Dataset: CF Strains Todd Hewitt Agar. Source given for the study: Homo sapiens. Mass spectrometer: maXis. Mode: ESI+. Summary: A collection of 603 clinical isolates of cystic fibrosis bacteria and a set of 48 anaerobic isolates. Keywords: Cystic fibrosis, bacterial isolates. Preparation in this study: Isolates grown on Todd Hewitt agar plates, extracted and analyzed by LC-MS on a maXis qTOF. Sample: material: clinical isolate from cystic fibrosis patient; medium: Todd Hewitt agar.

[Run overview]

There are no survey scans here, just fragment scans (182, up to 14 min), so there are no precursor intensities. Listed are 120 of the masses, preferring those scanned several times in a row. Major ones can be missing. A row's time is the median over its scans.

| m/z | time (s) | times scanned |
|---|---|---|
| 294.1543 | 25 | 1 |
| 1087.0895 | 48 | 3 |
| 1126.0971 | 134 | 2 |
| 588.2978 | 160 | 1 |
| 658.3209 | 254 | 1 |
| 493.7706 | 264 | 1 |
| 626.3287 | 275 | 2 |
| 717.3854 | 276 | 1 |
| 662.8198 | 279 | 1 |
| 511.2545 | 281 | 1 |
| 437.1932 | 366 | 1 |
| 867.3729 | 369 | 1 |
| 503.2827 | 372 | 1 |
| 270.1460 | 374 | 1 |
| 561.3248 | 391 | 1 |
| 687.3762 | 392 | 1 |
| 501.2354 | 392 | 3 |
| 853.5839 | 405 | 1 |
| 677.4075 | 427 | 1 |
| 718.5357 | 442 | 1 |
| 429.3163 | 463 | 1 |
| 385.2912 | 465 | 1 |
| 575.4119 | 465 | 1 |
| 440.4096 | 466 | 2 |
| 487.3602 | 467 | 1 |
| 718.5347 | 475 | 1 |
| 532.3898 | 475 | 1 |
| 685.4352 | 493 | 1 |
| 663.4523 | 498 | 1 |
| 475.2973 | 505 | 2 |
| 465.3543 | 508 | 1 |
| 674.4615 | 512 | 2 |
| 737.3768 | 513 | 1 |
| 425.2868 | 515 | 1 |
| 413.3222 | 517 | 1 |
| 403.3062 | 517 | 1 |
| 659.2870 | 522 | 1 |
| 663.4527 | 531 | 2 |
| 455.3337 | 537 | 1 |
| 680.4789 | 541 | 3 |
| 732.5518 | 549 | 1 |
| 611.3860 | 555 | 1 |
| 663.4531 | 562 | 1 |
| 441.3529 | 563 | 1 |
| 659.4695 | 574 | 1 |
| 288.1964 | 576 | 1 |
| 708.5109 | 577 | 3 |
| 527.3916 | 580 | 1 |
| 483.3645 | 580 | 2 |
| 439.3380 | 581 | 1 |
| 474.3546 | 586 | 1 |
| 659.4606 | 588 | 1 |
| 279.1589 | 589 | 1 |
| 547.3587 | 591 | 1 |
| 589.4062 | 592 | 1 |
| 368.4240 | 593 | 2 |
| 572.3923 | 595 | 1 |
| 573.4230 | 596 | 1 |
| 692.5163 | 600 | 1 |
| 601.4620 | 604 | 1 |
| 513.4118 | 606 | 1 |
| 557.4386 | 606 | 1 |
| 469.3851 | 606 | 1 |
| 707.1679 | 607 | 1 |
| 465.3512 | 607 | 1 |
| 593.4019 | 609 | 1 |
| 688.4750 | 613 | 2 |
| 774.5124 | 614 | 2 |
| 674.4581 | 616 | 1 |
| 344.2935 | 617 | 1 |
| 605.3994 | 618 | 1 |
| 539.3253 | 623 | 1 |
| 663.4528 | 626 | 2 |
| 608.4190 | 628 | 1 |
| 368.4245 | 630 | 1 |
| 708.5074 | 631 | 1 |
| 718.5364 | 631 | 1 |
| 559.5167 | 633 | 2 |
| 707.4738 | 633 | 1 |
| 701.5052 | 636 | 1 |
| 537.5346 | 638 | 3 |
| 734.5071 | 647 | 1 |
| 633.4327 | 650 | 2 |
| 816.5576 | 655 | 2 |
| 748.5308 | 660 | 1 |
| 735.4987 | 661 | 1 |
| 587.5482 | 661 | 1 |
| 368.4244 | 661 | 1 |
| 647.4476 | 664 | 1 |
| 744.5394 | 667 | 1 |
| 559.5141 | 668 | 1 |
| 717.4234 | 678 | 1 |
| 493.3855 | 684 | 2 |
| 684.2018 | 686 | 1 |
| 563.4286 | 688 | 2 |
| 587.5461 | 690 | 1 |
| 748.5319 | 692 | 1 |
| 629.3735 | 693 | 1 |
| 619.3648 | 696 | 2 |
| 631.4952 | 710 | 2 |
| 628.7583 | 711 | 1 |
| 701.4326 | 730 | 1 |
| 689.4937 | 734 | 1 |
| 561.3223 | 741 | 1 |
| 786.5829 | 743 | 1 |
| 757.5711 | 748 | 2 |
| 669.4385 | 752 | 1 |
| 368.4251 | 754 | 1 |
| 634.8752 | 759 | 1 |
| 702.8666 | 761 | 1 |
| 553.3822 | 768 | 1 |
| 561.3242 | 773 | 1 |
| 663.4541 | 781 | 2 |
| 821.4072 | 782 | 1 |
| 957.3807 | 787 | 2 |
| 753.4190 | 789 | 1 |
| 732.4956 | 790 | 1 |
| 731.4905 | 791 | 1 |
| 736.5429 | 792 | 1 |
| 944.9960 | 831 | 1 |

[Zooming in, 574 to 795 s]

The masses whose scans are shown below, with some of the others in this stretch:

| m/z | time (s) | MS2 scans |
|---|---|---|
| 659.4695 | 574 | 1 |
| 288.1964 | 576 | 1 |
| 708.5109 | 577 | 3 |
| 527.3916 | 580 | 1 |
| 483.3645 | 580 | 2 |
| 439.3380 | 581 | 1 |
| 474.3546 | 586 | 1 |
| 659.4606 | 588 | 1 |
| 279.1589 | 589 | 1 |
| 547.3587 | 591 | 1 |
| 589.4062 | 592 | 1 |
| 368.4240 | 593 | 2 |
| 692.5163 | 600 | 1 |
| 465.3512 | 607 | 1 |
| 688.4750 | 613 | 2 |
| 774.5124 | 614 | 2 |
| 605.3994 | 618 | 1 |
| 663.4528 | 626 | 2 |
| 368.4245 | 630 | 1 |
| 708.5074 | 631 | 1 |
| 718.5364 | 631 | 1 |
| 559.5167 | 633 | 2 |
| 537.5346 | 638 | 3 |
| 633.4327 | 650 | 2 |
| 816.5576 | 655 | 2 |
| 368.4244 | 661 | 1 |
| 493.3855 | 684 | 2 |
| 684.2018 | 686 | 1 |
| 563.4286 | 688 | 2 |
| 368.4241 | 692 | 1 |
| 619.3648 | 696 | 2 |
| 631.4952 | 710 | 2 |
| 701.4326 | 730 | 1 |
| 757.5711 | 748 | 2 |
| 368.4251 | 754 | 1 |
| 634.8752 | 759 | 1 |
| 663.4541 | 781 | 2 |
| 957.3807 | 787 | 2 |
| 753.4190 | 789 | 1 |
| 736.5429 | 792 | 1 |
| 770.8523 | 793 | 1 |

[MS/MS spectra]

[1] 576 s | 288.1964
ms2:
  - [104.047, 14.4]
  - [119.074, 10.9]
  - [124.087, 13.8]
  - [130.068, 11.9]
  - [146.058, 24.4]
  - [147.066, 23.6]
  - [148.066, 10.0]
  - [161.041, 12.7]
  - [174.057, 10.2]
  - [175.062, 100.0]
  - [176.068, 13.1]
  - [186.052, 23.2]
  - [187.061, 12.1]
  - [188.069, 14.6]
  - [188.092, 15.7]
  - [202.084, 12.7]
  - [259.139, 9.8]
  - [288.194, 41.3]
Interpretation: The ion is C18H26NO2+.

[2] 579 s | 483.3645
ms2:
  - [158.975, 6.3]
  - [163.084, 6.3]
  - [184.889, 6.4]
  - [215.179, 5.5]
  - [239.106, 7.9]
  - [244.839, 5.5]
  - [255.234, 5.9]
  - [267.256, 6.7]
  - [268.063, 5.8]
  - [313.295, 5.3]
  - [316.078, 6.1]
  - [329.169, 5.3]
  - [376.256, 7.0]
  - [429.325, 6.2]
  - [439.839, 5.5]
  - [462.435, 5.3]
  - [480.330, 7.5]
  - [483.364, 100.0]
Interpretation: Best ion formula, uncertain: C26H52NaO6+. Another ion of the same compound would help confirm this.

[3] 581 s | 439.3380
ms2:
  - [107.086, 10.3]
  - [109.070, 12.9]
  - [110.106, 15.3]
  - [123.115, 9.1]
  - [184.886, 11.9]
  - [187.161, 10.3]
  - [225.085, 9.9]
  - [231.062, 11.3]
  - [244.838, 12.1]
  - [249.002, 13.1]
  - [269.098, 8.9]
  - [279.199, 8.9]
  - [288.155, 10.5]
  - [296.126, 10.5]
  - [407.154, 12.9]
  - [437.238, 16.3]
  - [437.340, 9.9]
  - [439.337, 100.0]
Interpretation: Best ion formula, uncertain: C24H48NaO5+. Another ion of the same compound would help confirm this.

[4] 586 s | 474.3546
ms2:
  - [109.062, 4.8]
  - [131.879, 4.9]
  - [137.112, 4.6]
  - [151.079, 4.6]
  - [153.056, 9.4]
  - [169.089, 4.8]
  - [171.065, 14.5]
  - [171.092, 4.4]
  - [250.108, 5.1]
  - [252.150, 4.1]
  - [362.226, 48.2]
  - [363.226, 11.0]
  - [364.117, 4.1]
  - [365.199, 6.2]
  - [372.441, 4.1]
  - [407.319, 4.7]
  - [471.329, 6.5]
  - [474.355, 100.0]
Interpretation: Best ion formula, uncertain: C29H48NO4+. This scan alone may not settle the call.

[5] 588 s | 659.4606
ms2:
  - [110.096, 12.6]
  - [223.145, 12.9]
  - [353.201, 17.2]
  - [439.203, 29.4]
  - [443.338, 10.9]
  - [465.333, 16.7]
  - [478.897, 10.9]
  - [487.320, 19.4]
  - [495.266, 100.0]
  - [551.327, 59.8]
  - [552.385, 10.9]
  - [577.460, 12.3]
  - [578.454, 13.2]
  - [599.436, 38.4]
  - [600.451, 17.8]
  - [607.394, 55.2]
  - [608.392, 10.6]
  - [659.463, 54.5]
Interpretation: The ion is C36H64N2NaO7+. This scan alone may not settle the call. Some main peaks are unassigned, so the spectrum may be mixed.

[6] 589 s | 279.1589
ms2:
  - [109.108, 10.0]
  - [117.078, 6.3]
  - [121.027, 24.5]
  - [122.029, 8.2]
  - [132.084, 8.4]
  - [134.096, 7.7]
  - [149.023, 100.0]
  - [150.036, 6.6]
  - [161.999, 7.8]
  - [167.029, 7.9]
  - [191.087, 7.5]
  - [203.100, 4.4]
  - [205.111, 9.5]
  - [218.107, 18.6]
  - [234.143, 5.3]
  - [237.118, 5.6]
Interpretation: Likely formula C16H22O4 ([M+H]+, ion C16H23O4+). Likely class: Benzene and substituted derivatives.
Structure candidates for C16H22O4 [M+H]+, most likely first:
- Diisobutyl phthalate, CC(C)COC(=O)c1ccccc1C(=O)OCC(C)C (0.11)
- Dibutyl phthalate, CCCCOC(=O)c1ccccc1C(=O)OCCCC (0.05)
- Octyl hydrogen phthalate, CCCCCCCCOC(=O)c1ccccc1C(=O)O (0.03)
- other (0.81)
Peak formulas, by exact mass:
- m/z 149.023 C8H5O3+ loss of C8H18O
- m/z 121.027 C7H5O2+ loss of C9H18O2

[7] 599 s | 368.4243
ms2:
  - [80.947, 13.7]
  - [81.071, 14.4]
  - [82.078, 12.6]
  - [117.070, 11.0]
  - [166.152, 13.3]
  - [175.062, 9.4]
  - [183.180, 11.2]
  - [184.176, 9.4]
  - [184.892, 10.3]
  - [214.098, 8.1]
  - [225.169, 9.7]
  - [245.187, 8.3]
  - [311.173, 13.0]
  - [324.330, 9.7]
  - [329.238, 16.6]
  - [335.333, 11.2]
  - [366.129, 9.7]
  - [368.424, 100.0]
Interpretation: Best ion formula, uncertain: C25H54N+. This scan alone may not settle the call.

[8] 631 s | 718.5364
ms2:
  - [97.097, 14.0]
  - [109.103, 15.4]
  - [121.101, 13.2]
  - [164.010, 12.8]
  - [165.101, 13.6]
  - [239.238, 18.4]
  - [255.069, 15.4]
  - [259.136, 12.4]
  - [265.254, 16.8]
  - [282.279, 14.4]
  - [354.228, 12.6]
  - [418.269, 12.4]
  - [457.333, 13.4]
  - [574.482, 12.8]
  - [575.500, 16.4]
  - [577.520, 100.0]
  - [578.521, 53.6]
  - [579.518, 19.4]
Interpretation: Lipid: PE 34:1 (C39H76NO8P, [M+H]+). Sum composition; the individual chains are not resolved.
Peak formulas, by exact mass:
- m/z 578.521 C33H73NO4P+ loss of C6H4O4
- m/z 577.520 C37H69O4+ loss of C2H8NO4P
- m/z 575.500 C37H67O4+
- m/z 574.482 C36H64NO4+
- m/z 418.269 C21H41NO5P+
- m/z 354.228 C19H32NO5+
- m/z 282.279 C18H36NO+
- m/z 265.254 C18H33O+
- m/z 239.238 C16H31O+
- m/z 164.010 C4H7NO4P+
- m/z 121.101 C9H13+

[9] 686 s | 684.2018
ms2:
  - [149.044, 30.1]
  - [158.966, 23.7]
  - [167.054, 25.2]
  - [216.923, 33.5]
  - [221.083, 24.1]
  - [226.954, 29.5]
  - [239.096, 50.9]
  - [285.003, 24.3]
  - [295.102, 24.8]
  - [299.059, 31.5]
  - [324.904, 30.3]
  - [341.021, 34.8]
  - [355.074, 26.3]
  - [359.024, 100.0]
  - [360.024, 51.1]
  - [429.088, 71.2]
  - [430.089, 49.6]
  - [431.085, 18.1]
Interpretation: Reads as siloxane background ion. This scan alone may not settle the call.

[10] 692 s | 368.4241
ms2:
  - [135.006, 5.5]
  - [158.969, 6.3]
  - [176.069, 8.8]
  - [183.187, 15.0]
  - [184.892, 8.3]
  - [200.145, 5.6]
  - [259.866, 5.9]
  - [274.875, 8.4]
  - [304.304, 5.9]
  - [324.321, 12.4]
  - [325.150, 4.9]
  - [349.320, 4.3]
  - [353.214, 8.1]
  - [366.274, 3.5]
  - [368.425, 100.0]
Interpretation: Best ion formula, uncertain: C25H54N+. This scan alone may not settle the call.

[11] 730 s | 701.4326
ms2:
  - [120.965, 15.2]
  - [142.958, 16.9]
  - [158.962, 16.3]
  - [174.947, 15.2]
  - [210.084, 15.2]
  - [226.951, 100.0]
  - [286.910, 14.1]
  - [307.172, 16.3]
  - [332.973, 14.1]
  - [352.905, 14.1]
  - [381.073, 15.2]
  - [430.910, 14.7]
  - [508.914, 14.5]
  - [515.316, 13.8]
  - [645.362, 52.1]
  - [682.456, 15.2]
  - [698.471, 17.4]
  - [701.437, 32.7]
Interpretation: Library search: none. No confident formula.

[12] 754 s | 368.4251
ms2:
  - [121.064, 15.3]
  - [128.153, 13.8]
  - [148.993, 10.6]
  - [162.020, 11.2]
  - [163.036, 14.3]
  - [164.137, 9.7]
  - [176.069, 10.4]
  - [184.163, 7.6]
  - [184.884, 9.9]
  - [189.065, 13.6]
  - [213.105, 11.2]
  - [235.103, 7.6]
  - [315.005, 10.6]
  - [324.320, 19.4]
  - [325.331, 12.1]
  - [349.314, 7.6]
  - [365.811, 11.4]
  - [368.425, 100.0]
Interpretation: Best ion formula, uncertain: C25H54N+. This scan alone may not settle the call. Some main peaks are unassigned, so the spectrum may be mixed.

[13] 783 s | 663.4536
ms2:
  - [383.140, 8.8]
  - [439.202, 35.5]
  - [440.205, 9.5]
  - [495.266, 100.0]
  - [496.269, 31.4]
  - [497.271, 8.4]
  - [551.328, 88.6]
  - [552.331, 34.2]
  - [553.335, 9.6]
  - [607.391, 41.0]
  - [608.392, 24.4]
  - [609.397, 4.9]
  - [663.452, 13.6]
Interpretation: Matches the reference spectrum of Tris(2,4-di-tert-butylphenyl)phosphate. Formula C42H63O4P, ion [M+H]+, structure CC(C)(C)c1ccc(OP(=O)(Oc2ccc(C(C)(C)C)cc2C(C)(C)C)Oc2ccc(C(C)(C)C)cc2C(C)(C)C)c(C(C)(C)C)c1. No standard was run, so an isomer is possible. (Organic acids and derivatives / Organic phosphoric acids and derivatives).
Peak formulas, by exact mass:
- m/z 663.452 precursor
- m/z 607.391 C38H56O4P+ loss of C4H8
- m/z 551.328 C34H48O4P+ loss of C8H16
- m/z 495.266 C30H40O4P+ loss of C12H24
- m/z 439.202 C26H32O4P+
- m/z 383.140 C22H24O4P+

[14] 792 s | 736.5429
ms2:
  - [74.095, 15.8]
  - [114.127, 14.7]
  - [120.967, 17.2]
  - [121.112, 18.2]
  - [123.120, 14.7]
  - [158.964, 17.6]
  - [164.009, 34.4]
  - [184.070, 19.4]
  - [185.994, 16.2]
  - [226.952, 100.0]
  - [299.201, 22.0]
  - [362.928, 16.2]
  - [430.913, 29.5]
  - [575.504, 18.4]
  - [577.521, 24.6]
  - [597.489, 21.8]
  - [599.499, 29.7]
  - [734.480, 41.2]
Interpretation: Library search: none. No confident formula. By mass alone: 114.127 C7H16N+, 74.095 C4H12N+.

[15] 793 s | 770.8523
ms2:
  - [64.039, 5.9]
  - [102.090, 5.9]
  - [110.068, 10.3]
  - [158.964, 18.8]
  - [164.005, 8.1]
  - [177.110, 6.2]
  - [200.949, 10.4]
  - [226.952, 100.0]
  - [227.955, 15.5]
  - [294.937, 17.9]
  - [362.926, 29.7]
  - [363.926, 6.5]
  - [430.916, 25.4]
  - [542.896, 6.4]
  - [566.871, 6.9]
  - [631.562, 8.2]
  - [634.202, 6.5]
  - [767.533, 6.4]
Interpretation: Reads as salt cluster ion. This scan alone may not settle the call.

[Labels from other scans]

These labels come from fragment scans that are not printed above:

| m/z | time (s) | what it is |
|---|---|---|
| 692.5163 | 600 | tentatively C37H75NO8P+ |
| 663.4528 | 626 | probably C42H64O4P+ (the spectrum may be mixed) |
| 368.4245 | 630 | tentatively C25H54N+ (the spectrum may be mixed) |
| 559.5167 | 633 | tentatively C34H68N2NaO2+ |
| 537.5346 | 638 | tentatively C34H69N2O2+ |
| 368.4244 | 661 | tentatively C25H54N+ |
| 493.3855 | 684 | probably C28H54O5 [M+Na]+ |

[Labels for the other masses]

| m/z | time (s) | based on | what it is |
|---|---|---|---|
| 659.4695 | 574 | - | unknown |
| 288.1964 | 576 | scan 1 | probably C18H26NO2+ |
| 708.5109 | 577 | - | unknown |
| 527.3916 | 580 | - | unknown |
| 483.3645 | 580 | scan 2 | tentatively C26H52NaO6+ |
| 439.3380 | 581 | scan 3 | tentatively C24H48NaO5+ |
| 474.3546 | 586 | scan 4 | tentatively C29H48NO4+ |
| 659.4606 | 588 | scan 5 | probably C36H64N2NaO7+ (the spectrum may be mixed) |
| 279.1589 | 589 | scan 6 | probably C16H22O4 [M+H]+ |
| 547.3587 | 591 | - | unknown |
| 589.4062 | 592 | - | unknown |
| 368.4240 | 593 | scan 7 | tentatively C25H54N+ |
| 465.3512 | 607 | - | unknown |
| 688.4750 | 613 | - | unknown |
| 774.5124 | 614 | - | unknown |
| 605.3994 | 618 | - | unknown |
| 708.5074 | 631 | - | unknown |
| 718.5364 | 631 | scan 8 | PE 34:1, C39H76NO8P [M+H]+ |
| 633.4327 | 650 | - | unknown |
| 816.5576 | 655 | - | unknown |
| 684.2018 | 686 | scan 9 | probably a siloxane background ion |
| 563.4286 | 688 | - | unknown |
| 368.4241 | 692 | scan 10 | tentatively C25H54N+ |
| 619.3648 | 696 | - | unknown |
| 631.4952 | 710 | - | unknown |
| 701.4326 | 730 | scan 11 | unknown |
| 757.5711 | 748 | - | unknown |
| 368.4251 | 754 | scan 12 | tentatively C25H54N+ (the spectrum may be mixed) |
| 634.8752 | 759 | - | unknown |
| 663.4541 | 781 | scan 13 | putatively Tris(2,4-di-tert-butylphenyl)phosphate, C42H63O4P [M+H]+, usually a lab contaminant |
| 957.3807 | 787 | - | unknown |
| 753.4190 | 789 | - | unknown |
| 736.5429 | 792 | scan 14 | unknown |
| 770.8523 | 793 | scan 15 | probably a salt cluster ion |